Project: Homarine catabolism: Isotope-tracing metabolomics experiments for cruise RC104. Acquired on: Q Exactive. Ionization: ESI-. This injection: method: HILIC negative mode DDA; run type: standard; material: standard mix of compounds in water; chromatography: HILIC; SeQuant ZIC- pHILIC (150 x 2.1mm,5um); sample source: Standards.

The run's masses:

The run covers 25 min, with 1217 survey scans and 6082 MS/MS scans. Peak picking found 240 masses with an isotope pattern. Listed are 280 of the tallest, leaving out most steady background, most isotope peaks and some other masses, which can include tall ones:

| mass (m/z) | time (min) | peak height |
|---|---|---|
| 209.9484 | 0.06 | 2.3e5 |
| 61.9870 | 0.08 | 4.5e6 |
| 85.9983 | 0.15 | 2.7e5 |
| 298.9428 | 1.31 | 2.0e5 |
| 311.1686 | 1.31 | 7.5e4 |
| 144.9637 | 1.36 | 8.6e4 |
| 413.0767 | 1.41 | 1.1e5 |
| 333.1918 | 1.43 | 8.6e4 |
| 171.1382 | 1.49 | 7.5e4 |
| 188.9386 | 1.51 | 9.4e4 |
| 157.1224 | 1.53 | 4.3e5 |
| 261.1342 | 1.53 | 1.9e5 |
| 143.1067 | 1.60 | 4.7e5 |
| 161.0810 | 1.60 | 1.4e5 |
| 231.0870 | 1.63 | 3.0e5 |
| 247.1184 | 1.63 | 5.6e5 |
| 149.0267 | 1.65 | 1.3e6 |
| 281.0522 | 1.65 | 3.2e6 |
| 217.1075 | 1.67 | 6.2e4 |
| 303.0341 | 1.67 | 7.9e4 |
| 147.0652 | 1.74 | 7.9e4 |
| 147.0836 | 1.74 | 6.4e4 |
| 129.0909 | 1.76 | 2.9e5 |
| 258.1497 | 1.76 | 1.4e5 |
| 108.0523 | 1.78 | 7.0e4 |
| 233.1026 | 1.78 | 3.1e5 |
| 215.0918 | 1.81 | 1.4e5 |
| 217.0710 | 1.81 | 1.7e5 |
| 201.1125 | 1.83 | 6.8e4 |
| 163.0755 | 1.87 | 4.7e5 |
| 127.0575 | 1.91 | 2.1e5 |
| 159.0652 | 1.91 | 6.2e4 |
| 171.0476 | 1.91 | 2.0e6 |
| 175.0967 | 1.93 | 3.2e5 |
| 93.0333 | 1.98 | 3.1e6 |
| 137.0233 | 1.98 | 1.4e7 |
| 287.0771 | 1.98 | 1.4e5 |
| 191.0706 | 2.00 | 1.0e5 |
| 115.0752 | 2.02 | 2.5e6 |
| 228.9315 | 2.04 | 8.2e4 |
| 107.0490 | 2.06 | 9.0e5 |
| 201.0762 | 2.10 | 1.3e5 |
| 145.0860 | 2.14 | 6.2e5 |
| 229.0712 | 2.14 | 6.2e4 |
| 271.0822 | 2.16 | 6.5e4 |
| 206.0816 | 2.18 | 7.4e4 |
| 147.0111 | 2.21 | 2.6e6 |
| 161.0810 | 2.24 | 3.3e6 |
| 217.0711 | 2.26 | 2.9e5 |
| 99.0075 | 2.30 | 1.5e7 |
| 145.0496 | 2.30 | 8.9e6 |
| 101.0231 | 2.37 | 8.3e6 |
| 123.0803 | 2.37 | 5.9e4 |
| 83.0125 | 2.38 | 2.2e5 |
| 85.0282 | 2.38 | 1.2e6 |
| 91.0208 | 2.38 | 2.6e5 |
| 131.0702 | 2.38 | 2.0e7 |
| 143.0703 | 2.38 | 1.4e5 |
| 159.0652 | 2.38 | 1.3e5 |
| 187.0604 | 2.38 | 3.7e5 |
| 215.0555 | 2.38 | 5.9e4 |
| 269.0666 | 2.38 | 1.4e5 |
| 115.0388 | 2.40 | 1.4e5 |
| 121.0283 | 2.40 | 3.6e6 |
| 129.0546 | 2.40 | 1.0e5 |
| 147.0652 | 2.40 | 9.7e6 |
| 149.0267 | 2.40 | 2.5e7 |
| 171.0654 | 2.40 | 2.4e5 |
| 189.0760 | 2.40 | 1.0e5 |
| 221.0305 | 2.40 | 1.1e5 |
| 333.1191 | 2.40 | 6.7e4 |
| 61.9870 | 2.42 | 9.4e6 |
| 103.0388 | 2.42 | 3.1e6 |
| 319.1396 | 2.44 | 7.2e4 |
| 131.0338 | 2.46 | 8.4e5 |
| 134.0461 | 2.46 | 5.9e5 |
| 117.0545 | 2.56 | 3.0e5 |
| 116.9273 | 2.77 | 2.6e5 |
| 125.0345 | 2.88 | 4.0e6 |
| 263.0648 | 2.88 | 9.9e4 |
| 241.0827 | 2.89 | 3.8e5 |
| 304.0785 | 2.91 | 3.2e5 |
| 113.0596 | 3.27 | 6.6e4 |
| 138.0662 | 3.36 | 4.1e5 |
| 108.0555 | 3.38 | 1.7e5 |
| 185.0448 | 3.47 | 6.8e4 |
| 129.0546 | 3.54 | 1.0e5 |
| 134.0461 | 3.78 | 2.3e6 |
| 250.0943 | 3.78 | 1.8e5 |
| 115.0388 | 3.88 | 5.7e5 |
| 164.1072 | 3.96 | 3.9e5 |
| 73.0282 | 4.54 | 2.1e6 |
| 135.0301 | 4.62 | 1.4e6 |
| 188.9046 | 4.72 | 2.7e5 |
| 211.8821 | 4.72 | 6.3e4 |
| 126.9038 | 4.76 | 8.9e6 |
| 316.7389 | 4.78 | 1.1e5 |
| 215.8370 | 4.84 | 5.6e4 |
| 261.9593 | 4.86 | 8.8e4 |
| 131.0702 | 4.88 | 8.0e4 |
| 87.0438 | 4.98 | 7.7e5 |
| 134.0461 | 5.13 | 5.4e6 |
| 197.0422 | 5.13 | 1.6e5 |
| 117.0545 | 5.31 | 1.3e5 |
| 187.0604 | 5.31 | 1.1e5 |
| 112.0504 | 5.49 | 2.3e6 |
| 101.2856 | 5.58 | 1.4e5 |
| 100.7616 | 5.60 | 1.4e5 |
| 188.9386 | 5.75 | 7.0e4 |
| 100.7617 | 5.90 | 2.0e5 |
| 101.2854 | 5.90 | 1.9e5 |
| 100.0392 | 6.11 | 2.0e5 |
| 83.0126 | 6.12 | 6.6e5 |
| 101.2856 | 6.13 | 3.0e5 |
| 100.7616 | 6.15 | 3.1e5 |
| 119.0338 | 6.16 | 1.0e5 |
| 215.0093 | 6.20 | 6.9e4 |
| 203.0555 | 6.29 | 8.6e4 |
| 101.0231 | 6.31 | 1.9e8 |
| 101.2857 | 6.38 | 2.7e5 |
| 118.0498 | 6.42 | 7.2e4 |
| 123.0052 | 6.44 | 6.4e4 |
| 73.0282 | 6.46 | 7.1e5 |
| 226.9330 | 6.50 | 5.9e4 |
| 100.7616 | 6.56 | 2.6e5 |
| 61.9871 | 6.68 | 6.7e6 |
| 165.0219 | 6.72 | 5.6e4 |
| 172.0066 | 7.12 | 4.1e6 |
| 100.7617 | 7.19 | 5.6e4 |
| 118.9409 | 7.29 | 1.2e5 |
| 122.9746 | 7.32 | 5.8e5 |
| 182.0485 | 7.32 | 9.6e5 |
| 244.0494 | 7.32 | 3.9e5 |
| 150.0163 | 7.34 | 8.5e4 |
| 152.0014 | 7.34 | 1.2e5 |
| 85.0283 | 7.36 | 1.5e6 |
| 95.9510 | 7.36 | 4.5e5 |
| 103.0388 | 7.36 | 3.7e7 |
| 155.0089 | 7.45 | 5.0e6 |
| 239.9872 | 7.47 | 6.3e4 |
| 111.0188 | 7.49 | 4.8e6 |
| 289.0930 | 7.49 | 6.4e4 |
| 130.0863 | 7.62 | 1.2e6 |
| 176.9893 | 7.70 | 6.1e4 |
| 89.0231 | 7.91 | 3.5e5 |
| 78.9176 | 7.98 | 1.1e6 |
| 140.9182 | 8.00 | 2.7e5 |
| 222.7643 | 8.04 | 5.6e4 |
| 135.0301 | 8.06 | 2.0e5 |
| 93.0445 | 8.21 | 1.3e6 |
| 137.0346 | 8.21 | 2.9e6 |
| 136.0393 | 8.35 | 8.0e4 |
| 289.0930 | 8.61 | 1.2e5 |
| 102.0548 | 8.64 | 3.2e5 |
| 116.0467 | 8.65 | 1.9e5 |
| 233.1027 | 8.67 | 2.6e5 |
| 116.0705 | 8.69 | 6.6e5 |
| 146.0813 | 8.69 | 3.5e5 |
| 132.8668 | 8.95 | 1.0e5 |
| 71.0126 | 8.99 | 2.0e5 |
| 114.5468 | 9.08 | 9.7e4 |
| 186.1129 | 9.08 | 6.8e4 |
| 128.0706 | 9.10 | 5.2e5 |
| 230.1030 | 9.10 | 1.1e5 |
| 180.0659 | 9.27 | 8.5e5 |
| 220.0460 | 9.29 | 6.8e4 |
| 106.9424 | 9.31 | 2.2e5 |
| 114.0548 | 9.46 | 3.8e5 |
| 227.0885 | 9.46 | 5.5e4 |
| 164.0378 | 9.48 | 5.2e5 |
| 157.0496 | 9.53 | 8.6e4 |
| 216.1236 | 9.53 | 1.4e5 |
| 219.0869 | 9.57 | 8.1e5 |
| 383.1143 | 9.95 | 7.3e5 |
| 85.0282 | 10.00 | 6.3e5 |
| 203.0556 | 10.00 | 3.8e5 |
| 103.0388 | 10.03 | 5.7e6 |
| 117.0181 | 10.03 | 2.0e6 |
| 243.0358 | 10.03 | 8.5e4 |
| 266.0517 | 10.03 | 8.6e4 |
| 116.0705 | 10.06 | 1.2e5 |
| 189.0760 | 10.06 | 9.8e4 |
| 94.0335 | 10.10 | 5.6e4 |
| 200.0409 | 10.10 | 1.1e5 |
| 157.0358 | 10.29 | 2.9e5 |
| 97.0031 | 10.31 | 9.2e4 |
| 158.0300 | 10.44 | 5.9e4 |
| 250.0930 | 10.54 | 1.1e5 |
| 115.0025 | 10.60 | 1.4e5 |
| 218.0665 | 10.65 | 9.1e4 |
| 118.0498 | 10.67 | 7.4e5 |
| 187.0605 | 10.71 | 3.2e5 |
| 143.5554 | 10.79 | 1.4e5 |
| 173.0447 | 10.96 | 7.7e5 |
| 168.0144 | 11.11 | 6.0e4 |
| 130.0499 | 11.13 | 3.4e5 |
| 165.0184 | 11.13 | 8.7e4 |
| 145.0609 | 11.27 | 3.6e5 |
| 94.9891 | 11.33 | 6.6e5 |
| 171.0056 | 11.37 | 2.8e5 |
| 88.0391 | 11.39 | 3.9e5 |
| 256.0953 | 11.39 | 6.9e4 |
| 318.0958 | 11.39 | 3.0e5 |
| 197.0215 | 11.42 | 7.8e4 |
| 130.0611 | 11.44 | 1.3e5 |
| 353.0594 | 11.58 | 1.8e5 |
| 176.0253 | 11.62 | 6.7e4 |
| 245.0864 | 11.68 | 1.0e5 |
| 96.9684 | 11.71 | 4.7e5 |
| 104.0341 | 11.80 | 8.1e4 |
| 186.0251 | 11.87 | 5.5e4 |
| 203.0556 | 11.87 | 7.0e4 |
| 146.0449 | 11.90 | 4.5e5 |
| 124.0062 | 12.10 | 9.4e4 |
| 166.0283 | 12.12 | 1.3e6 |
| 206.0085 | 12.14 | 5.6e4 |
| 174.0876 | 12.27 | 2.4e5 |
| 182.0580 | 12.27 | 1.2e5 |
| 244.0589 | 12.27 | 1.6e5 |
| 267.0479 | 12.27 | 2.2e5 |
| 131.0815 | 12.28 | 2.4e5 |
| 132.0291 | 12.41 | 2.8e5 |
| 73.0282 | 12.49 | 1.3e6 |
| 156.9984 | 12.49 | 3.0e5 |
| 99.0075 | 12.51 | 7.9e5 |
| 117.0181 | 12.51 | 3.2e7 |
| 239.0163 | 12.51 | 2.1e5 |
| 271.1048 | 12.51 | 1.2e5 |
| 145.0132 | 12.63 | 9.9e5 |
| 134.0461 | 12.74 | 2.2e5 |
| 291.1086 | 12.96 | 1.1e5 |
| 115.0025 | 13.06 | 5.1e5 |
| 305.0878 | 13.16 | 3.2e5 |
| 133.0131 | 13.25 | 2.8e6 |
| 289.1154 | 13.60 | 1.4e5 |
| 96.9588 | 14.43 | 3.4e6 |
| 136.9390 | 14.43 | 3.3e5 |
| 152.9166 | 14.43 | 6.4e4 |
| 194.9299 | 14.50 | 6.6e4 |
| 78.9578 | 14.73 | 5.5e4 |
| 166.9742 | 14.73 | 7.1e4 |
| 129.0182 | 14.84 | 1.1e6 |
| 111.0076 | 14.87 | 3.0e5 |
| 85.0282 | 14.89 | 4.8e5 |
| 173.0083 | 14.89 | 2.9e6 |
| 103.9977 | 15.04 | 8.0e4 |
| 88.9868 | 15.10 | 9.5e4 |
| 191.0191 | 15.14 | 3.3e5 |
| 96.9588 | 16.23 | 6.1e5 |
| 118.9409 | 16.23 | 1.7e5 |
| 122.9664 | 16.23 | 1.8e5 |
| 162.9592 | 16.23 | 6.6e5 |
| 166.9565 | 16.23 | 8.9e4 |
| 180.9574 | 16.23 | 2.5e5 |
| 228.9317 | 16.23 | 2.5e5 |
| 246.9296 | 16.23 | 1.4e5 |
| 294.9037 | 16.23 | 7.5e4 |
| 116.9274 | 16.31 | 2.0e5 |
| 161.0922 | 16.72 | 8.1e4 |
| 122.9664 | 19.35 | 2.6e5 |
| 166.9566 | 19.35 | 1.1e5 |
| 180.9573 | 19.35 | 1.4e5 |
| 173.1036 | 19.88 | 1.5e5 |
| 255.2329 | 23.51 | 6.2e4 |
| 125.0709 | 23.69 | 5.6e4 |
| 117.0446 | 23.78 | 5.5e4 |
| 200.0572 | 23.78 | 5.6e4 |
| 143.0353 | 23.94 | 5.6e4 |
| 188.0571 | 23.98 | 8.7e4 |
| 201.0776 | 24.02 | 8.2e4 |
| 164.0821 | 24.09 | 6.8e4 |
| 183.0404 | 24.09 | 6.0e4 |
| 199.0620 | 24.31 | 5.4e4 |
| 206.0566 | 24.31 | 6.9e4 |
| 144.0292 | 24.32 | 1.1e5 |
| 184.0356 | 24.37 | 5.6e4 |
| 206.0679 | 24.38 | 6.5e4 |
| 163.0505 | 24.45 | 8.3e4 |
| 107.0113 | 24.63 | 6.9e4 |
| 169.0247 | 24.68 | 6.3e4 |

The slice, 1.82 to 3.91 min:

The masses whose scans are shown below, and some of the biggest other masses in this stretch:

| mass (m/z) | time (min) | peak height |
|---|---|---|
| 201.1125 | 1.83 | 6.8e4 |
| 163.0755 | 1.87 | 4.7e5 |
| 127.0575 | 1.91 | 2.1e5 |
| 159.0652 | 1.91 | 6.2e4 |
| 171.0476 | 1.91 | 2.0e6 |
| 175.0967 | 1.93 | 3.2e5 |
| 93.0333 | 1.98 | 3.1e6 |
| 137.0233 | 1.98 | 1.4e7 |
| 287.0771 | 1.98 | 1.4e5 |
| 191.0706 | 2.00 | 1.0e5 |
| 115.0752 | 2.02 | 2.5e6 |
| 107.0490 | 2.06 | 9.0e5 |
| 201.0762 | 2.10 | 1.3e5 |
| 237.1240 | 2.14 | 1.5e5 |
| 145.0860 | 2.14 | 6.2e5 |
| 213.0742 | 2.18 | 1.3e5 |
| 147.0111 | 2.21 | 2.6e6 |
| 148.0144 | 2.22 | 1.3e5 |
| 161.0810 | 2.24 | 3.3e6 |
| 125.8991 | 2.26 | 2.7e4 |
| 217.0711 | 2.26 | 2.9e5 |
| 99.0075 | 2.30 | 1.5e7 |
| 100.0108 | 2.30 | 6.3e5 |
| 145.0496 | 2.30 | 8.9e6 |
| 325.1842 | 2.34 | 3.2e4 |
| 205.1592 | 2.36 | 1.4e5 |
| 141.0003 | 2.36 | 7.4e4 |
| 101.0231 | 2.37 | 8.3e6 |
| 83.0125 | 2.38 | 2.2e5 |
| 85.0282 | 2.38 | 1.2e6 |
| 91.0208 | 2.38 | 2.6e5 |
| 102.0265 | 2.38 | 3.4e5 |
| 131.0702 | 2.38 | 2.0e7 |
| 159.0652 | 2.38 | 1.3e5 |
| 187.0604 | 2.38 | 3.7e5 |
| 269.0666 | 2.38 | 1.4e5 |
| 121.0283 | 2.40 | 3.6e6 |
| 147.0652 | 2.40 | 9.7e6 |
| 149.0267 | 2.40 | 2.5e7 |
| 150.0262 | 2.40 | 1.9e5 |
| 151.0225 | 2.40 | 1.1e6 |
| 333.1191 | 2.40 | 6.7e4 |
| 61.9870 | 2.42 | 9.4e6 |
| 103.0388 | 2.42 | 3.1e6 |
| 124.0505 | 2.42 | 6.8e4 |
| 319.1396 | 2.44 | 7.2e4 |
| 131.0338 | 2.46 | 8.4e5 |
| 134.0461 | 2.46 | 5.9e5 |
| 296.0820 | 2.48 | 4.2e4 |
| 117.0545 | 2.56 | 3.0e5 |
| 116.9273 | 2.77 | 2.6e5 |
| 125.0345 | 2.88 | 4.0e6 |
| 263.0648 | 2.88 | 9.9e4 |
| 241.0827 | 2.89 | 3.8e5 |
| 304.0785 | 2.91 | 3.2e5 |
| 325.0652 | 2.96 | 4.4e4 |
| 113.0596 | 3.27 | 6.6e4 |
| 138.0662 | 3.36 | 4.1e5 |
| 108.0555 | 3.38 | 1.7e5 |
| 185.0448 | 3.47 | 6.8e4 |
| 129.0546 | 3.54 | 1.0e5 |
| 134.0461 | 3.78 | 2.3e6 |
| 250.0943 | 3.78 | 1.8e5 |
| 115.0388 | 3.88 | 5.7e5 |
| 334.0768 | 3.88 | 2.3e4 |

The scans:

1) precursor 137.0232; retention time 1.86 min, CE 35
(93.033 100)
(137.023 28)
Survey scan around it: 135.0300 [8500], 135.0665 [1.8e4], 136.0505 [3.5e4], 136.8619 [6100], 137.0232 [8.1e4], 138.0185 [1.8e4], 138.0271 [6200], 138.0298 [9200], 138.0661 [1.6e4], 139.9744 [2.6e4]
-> Ion formula probably C7H5O3-.
Assigned peaks:
  93.033 C6H5O- (loss of CO2)
  137.023 C7H5O3- precursor
Candidates for C7H6O3 [M-H]-, with the chance of each:
  Salicylic acid, O=C(O)c1ccccc1O, p=0.34
  none of these, p=0.66

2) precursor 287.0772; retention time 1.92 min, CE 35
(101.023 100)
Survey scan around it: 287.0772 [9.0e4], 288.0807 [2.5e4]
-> The ion is C12H15O8-.
Assigned peaks:
  101.023 C4H5O3- (loss of C8H10O5)
Candidates, with the chance of each:
  C=C(OC1C=C(C(=O)OC)C(O)C(O)C1O)C(=O)OC as [M-H]-, p=0.07
  COC(=O)C1=COC(O)C2C(C)OC(=O)CC12 as [M+HCOO]-, p=0.04
  none of these, p=0.89

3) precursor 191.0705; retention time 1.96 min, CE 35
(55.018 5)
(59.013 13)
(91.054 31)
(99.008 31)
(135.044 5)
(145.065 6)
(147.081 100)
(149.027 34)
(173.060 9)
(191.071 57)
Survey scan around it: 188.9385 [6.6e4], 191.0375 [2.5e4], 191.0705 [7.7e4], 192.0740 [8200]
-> The ion is C11H11O3-.
Assigned peaks:
  55.018 C3H3O- (loss of C8H8O2)
  59.013 C2H3O2- (loss of C9H8O)
  91.054 C7H7- (loss of C4H4O3)
  99.008 C4H3O3- (loss of C7H8)
  135.044 C8H7O2- (loss of C3H4O)
  145.065 C10H9O- (loss of CH2O2)
  147.081 C10H11O- (loss of CO2)
  173.060 C11H9O2- (loss of H2O)
  191.071 C11H11O3- precursor

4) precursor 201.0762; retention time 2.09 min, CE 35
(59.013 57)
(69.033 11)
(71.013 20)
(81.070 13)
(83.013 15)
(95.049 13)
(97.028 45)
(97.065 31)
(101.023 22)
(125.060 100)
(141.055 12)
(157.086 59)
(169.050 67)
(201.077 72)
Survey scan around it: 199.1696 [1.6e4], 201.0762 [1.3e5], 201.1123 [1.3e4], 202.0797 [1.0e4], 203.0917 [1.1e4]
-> The ion is C9H13O5-.
Assigned peaks:
  59.013 C2H3O2- (loss of C7H10O3)
  69.033 C4H5O- (loss of C5H8O4)
  71.013 C3H3O2- (loss of C6H10O3)
  81.070 C6H9- (loss of C3H4O5)
  83.013 C4H3O2- (loss of C5H10O3)
  95.049 C6H7O- (loss of C3H6O4)
  97.028 C5H5O2- (loss of C4H8O3)
  97.065 C6H9O- (loss of C3H4O4)
  101.023 C4H5O3- (loss of C5H8O2)
  125.060 C7H9O2- (loss of C2H4O3)
  141.055 C7H9O3- (loss of C2H4O2)
  157.086 C8H13O3- (loss of CO2)
  169.050 C8H9O4- (loss of CH4O)
  201.077 C9H13O5- precursor

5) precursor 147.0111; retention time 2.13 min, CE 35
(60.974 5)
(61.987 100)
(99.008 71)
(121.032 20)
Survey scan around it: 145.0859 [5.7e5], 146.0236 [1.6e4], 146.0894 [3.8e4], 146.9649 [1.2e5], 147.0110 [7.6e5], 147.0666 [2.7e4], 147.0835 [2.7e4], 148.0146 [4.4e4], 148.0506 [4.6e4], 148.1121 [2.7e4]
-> Neutral losses: CH4S to 99.008. By mass alone: 99.008 C4H3O3-.

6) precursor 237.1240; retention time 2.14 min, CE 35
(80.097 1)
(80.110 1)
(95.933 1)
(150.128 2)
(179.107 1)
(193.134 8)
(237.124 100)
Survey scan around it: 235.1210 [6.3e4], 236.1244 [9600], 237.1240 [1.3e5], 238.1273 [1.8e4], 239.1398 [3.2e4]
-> The ion is C12H17N2O3-.
Assigned peaks:
  150.128 C10H16N- (loss of C2HNO3)
  179.107 C11H15O2- (loss of CH2N2O)
  193.134 C11H17N2O- (loss of CO2)
  237.124 C12H17N2O3- precursor

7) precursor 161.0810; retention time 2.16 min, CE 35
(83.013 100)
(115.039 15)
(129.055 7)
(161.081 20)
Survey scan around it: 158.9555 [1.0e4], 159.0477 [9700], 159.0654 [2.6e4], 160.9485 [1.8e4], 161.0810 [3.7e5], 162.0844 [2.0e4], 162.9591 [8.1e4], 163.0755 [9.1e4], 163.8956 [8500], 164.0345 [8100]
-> Ion formula probably C7H13O4-. Another ion of the same compound would help confirm this.
Assigned peaks:
  83.013 C4H3O2-
  115.039 C5H7O3- (loss of C2H6O)
  129.055 C6H9O3- (loss of CH4O)
  161.081 C7H13O4- precursor

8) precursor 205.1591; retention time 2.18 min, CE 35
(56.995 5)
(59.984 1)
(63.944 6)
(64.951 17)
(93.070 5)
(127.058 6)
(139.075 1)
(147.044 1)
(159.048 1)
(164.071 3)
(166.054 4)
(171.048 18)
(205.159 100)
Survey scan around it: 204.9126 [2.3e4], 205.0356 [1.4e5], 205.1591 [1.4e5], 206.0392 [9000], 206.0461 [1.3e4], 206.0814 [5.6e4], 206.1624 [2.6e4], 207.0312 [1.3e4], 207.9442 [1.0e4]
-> Ion formula probably C14H21O-. Possibly formed in the source. The spectrum may be mixed.

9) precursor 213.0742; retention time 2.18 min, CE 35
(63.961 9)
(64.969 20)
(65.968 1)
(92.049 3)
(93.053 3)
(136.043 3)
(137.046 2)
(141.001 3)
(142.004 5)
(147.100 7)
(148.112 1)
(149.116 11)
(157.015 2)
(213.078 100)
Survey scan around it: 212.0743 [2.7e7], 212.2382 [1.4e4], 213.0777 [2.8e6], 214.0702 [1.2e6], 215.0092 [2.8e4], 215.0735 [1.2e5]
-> Not annotated. The spectrum may be mixed.

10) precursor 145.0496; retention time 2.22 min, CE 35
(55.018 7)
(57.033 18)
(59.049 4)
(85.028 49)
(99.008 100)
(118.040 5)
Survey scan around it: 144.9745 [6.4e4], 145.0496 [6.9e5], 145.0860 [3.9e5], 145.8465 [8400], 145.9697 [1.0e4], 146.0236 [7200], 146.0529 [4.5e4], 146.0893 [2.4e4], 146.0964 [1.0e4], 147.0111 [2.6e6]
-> The ion is C6H9O4-.
Assigned peaks:
  55.018 C3H3O- (loss of C3H6O3)
  57.033 C3H5O- (loss of C3H4O3)
  59.049 C3H7O- (loss of C3H2O3)
  85.028 C4H5O2- (loss of C2H4O2)
  99.008 C4H3O3- (loss of C2H6O)

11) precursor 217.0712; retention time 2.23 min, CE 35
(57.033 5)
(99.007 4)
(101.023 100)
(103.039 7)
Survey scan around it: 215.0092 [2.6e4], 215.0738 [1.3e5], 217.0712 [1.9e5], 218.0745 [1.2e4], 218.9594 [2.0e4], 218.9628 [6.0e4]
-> The ion is C9H13O6-.
Assigned peaks:
  57.033 C3H5O- (loss of C6H8O5)
  99.007 C4H3O3- (loss of C5H10O3)
  101.023 C4H5O3- (loss of C5H8O3)
  103.039 C4H7O3- (loss of C5H6O3)

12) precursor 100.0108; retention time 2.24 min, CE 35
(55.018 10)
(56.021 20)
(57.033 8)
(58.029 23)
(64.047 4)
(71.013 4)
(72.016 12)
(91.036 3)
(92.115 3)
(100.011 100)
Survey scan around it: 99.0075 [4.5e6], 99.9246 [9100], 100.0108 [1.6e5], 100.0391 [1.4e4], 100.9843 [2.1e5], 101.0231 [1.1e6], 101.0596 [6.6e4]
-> Neutral losses: CO to 72.016, CO2 to 56.021.

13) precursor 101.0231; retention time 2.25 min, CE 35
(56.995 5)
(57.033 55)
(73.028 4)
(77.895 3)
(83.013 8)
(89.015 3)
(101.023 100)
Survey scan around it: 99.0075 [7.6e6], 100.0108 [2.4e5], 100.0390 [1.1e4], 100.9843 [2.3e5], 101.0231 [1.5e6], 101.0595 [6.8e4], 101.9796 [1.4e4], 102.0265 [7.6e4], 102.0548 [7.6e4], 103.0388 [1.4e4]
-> The ion is C4H5O3-.
Assigned peaks:
  57.033 C3H5O- (loss of CO2)
  73.028 C3H5O2- (loss of CO)
  83.013 C4H3O2- (loss of H2O)
  101.023 C4H5O3- precursor

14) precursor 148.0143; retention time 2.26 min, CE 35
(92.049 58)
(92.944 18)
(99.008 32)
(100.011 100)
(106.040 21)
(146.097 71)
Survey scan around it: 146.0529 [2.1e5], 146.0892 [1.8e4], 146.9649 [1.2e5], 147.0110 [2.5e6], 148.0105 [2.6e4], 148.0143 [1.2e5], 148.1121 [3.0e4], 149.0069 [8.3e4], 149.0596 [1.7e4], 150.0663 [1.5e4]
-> Neutral losses: CH4S to 100.011. By mass alone: 99.008 C4H3O3-.

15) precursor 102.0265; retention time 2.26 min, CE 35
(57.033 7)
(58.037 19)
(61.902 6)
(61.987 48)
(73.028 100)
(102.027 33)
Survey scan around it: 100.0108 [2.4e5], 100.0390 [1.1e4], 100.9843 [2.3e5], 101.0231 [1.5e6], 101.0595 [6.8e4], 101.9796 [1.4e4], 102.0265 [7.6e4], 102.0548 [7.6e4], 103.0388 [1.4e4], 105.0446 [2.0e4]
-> No confident match or formula. The spectrum may be mixed.

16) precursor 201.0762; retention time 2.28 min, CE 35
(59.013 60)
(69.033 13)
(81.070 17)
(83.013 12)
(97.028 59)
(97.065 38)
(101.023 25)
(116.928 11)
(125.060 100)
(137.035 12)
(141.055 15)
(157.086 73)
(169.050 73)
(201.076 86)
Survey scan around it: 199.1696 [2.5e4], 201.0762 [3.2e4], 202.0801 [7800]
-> The ion is C9H13O5-.
Assigned peaks:
  59.013 C2H3O2- (loss of C7H10O3)
  69.033 C4H5O- (loss of C5H8O4)
  81.070 C6H9- (loss of C3H4O5)
  83.013 C4H3O2- (loss of C5H10O3)
  97.028 C5H5O2- (loss of C4H8O3)
  97.065 C6H9O- (loss of C3H4O4)
  101.023 C4H5O3- (loss of C5H8O2)
  125.060 C7H9O2- (loss of C2H4O3)
  141.055 C7H9O3- (loss of C2H4O2)
  157.086 C8H13O3- (loss of CO2)
  169.050 C8H9O4- (loss of CH4O)
  201.076 C9H13O5- precursor

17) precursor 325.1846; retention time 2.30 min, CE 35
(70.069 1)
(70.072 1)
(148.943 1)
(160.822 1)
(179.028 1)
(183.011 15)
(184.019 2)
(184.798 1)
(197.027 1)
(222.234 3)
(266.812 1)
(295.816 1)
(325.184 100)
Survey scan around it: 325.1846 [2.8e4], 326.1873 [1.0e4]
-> Tentatively Dodecylbenzenesulfonic acid, CCCCCCCCCCCCc1ccc(S(=O)(=O)O)cc1 or a related isomer (C18H30O3S, [M-H]-). Class: Benzene and substituted derivatives.
Assigned peaks:
  183.011 C8H7O3S- (loss of C10H22)
  197.027 C9H9O3S- (loss of C9H20)
  325.184 C18H29O3S- precursor
Candidates for C18H30O3S [M-H]-, with the chance of each:
  Dodecylbenzenesulfonic acid, CCCCCCCCCCCCc1ccc(S(=O)(=O)O)cc1, p=0.33
  4-dodecan-3-ylbenzenesulfonic acid, CCCCCCCCCC(CC)c1ccc(S(=O)(=O)O)cc1, p=0.09
  none of these, p=0.58

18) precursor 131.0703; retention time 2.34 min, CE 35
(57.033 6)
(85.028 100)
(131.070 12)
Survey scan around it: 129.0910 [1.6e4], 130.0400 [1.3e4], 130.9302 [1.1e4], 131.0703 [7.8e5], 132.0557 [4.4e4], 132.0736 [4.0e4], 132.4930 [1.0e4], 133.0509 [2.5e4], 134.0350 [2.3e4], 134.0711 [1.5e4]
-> The ion is C6H11O3-.
Assigned peaks:
  57.033 C3H5O- (loss of C3H6O2)
  85.028 C4H5O2- (loss of C2H6O)
  131.070 C6H11O3- precursor

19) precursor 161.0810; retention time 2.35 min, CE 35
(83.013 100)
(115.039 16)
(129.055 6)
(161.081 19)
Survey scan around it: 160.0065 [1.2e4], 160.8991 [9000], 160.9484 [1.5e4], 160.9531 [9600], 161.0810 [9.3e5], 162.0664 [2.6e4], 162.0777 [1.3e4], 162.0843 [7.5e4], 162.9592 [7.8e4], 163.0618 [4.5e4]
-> Precursor ion composition C7H13O4-; no structure assigned.
Assigned peaks:
  83.013 C4H3O2-
  115.039 C5H7O3- (loss of C2H6O)
  129.055 C6H9O3- (loss of CH4O)
  161.081 C7H13O4- precursor

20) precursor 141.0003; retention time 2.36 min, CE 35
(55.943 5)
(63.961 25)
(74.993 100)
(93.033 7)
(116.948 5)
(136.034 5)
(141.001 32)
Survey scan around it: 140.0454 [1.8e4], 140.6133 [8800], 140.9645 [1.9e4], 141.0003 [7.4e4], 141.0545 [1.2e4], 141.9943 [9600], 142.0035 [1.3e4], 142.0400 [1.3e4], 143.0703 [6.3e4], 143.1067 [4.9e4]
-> Ion formula probably C6H5O2S-. This scan alone may not settle the call. Some main peaks are unassigned, so the spectrum may be mixed.

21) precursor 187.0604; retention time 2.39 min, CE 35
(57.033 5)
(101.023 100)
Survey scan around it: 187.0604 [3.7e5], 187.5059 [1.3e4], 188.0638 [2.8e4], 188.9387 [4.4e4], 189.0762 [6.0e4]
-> Ion formula probably C8H11O5-.
Assigned peaks:
  57.033 C3H5O- (loss of C5H6O4)
  101.023 C4H5O3- (loss of C4H6O2)

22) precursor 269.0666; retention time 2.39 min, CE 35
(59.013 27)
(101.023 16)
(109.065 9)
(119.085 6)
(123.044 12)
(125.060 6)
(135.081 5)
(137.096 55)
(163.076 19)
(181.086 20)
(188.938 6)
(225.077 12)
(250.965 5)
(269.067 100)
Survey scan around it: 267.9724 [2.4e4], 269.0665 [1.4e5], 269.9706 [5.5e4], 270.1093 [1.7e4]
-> C12H13O7-; most likely C12H14O7 as [M-H]-. No structure assigned.
Assigned peaks:
  59.013 C2H3O2-
  101.023 C4H5O3- (loss of C8H8O4)
  109.065 C7H9O- (loss of C5H4O6)
  119.085 C9H11- (loss of C3H2O7)
  123.044 C7H7O2- (loss of C5H6O5)
  125.060 C7H9O2- (loss of C5H4O5)
  135.081 C9H11O- (loss of C3H2O6)
  137.096 C9H13O- (loss of C3O6)
  163.076 C10H11O2- (loss of C2H2O5)
  181.086 C10H13O3- (loss of C2O4)
  225.077 C11H13O5- (loss of CO2)
  269.067 C12H13O7- precursor

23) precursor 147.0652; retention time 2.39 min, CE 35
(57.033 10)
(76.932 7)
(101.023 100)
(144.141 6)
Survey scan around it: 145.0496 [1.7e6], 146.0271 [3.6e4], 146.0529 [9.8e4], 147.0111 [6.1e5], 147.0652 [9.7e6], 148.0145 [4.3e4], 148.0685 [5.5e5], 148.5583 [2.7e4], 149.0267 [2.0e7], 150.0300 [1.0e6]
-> The ion is C6H11O4-.
Assigned peaks:
  57.033 C3H5O- (loss of C3H6O3)
  101.023 C4H5O3- (loss of C2H6O)

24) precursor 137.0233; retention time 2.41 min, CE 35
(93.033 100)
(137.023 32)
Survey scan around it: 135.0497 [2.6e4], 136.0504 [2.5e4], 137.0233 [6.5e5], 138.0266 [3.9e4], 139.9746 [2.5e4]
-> The ion is C7H5O3-.
Assigned peaks:
  93.033 C6H5O- (loss of CO2)
  137.023 C7H5O3- precursor

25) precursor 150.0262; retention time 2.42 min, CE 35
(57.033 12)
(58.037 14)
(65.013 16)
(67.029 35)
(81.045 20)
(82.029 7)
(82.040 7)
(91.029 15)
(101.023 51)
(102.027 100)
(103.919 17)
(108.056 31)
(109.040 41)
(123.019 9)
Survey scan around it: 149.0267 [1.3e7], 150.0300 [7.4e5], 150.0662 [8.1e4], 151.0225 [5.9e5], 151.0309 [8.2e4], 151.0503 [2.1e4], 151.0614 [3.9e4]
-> By mass alone: 67.029 C3H3N2-, 57.033 C3H5O-. The spectrum may be mixed.

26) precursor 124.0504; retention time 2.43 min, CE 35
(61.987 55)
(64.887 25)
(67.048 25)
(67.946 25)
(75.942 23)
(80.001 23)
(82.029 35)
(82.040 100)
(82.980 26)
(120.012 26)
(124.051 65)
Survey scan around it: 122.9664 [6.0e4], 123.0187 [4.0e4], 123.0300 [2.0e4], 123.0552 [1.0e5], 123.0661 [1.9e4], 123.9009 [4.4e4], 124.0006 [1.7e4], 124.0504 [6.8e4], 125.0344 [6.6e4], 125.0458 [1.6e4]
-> Ion formula probably C5H6N3O-. This scan alone may not settle the call.

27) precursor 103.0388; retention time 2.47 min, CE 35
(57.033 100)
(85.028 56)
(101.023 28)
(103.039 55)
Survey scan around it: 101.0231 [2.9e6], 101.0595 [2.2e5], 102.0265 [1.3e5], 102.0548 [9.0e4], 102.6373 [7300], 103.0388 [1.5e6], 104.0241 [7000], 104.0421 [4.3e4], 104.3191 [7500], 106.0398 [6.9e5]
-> The ion is C4H7O3-.
Assigned peaks:
  57.033 C3H5O- (loss of CH2O2)
  85.028 C4H5O2- (loss of H2O)
  103.039 C4H7O3- precursor

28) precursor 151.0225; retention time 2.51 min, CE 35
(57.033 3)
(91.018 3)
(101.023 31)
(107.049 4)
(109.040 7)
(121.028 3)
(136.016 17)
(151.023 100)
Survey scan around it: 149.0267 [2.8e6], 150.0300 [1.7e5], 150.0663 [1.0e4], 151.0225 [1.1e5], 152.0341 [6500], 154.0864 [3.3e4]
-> By mass alone: 101.023 C4H5O3-.

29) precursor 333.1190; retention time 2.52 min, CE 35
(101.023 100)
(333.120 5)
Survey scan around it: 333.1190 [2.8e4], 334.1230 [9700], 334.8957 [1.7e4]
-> Ion formula probably C14H21O9-.
Assigned peaks:
  101.023 C4H5O3-
  333.120 C14H21O9- precursor

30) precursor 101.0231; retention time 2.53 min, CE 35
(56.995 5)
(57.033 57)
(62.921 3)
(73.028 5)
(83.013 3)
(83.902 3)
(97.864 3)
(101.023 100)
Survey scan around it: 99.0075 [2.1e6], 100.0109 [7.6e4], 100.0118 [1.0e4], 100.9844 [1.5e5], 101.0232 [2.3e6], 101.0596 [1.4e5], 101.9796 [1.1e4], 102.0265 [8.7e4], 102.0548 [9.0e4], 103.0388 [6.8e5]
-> The ion is C4H5O3-.
Assigned peaks:
  57.033 C3H5O- (loss of CO2)
  73.028 C3H5O2- (loss of CO)
  83.013 C4H3O2- (loss of H2O)
  101.023 C4H5O3- precursor

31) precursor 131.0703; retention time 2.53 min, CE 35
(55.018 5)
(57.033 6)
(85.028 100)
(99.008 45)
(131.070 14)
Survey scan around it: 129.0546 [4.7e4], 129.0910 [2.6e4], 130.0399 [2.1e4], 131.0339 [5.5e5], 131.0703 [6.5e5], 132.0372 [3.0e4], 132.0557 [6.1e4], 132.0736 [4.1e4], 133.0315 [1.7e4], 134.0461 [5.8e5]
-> The ion is C6H11O3-.
Assigned peaks:
  55.018 C3H3O- (loss of C3H8O2)
  57.033 C3H5O- (loss of C3H6O2)
  85.028 C4H5O2- (loss of C2H6O)
  131.070 C6H11O3- precursor

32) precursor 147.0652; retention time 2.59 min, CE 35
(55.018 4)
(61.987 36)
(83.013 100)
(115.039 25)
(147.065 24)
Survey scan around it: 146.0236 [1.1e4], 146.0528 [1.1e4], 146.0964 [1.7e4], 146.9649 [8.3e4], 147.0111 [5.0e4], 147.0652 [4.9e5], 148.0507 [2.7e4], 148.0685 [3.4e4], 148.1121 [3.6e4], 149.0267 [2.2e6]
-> Ion formula probably C6H11O4-. This scan alone may not settle the call.
Assigned peaks:
  55.018 C3H3O- (loss of C3H8O3)
  83.013 C4H3O2-
  115.039 C5H7O3- (loss of CH4O)
  147.065 C6H11O4- precursor

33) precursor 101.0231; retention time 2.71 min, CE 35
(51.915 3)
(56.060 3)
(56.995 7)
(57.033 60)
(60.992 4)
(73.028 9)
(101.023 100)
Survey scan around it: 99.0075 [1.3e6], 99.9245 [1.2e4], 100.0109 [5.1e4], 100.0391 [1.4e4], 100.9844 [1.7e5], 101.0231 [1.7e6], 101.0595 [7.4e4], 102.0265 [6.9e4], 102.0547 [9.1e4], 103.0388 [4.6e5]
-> The ion is C4H5O3-.
Assigned peaks:
  57.033 C3H5O- (loss of CO2)
  60.992 CHO3- (loss of C3H4)
  73.028 C3H5O2- (loss of CO)
  101.023 C4H5O3- precursor

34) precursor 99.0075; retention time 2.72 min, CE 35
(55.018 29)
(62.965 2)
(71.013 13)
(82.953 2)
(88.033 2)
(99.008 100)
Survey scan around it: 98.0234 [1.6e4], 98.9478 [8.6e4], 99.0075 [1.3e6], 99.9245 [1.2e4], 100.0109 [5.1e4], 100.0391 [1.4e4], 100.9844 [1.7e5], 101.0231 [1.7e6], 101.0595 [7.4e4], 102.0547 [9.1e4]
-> C4H3O3-; most likely C4H4O3 as [M-H]-. No structure assigned.
Assigned peaks:
  55.018 C3H3O- (loss of CO2)
  71.013 C3H3O2- (loss of CO)
  99.008 C4H3O3- precursor
Candidates for C4H4O3 [M-H]-, with the chance of each:
  Succinic anhydride, O=C1CCC(=O)O1, p=0.30
  3-acetyloxiran-2-one, CC(=O)C1OC1=O, p=0.03
  none of these, p=0.67

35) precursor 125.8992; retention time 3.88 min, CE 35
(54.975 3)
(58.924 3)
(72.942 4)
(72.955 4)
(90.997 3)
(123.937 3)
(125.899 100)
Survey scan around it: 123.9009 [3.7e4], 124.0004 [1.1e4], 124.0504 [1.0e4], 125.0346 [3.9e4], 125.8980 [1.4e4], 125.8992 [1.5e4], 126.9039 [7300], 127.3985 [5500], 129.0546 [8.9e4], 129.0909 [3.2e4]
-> Likely inorganic or metal-containing ion.

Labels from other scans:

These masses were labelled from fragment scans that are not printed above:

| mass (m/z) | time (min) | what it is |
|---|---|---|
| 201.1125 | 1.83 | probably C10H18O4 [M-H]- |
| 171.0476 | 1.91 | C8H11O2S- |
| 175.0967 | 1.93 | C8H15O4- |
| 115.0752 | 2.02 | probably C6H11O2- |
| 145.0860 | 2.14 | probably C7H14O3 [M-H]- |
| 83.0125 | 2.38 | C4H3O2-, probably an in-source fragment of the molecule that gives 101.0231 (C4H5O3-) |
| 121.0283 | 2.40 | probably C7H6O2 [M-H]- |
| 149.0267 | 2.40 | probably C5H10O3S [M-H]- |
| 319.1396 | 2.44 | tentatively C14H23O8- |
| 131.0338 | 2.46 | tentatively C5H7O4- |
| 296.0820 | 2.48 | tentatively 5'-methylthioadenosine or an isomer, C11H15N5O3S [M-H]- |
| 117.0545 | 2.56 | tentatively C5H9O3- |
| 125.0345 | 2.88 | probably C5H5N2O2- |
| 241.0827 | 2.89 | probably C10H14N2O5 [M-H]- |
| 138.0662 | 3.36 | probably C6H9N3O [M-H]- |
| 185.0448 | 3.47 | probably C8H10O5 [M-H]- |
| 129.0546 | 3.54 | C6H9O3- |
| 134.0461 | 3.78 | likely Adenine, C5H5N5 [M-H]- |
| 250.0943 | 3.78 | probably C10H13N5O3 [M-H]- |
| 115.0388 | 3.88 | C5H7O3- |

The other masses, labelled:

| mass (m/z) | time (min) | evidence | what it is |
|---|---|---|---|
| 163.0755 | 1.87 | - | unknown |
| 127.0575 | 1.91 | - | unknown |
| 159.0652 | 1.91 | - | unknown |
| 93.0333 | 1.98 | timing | probably an in-source fragment of the molecule that gives 137.0233 (tentatively C7H5O3-) |
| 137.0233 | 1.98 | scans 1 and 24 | tentatively C7H5O3- |
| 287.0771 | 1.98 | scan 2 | C12H15O8- |
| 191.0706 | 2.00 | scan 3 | C11H11O3- |
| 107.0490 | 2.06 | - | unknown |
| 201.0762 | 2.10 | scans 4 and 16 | C9H13O5- |
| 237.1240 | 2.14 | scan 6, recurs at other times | C12H17N2O3- (perhaps background, or a peak's tail) |
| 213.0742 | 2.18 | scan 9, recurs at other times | unknown (perhaps background, or a peak's tail) |
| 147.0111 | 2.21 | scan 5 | unknown |
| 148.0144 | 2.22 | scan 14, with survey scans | probably an isotope peak of 147.0111 |
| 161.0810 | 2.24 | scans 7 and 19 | tentatively C7H13O4- |
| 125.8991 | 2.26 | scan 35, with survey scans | probably an isotope peak of 123.9009 |
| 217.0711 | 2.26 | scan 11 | C9H13O6- |
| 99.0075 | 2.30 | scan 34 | probably C4H4O3 [M-H]- |
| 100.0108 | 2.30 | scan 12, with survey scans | probably an isotope peak of 99.0075 |
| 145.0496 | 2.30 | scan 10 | C6H9O4- |
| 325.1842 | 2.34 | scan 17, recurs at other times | tentatively Dodecylbenzenesulfonic acid or an isomer, C18H30O3S [M-H]-, usually a lab contaminant (perhaps background, or a peak's tail) |
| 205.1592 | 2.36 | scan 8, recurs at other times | tentatively C14H21O- (the spectrum may be mixed) (perhaps background, or a peak's tail) |
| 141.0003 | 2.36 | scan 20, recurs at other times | tentatively C6H5O2S- (the spectrum may be mixed) (perhaps background, or a peak's tail) |
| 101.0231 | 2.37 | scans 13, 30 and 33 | C4H5O3- |
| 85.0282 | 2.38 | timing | probably an in-source fragment of the molecule that gives 131.0702 (C6H11O3-) |
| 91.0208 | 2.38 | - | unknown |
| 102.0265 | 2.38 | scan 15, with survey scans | probably an isotope peak of 101.0231 |
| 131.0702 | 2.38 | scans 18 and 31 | C6H11O3- |
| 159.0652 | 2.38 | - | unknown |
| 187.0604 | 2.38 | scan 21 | tentatively C8H11O5- |
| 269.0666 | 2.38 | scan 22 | probably C12H14O7 [M-H]- |
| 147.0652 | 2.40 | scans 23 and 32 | C6H11O4- |
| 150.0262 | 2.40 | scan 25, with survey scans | probably an isotope peak of 149.0267 |
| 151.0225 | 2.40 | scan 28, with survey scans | probably an isotope peak of 149.0267 |
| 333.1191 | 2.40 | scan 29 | tentatively C14H21O9- |
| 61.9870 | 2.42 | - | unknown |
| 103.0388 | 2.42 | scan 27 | C4H7O3- |
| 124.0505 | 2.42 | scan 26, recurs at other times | tentatively C5H6N3O- (perhaps background, or a peak's tail) |
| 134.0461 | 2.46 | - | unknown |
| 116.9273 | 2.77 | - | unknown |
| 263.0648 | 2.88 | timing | probably [M+Na-2H]- of the molecule that gives 241.0827 (C10H14N2O5) |
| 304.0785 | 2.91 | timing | probably [M+NO3]- of the molecule that gives 241.0827 (C10H14N2O5) |
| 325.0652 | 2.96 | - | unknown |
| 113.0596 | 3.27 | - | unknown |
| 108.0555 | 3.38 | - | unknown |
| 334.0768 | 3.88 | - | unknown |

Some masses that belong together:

- At 2.89 min, 3 masses probably come from one molecule, C10H14N2O5: 241.0827 [M-H]-, 304.0785 [M+NO3]- and 263.0648 [M+Na-2H]-.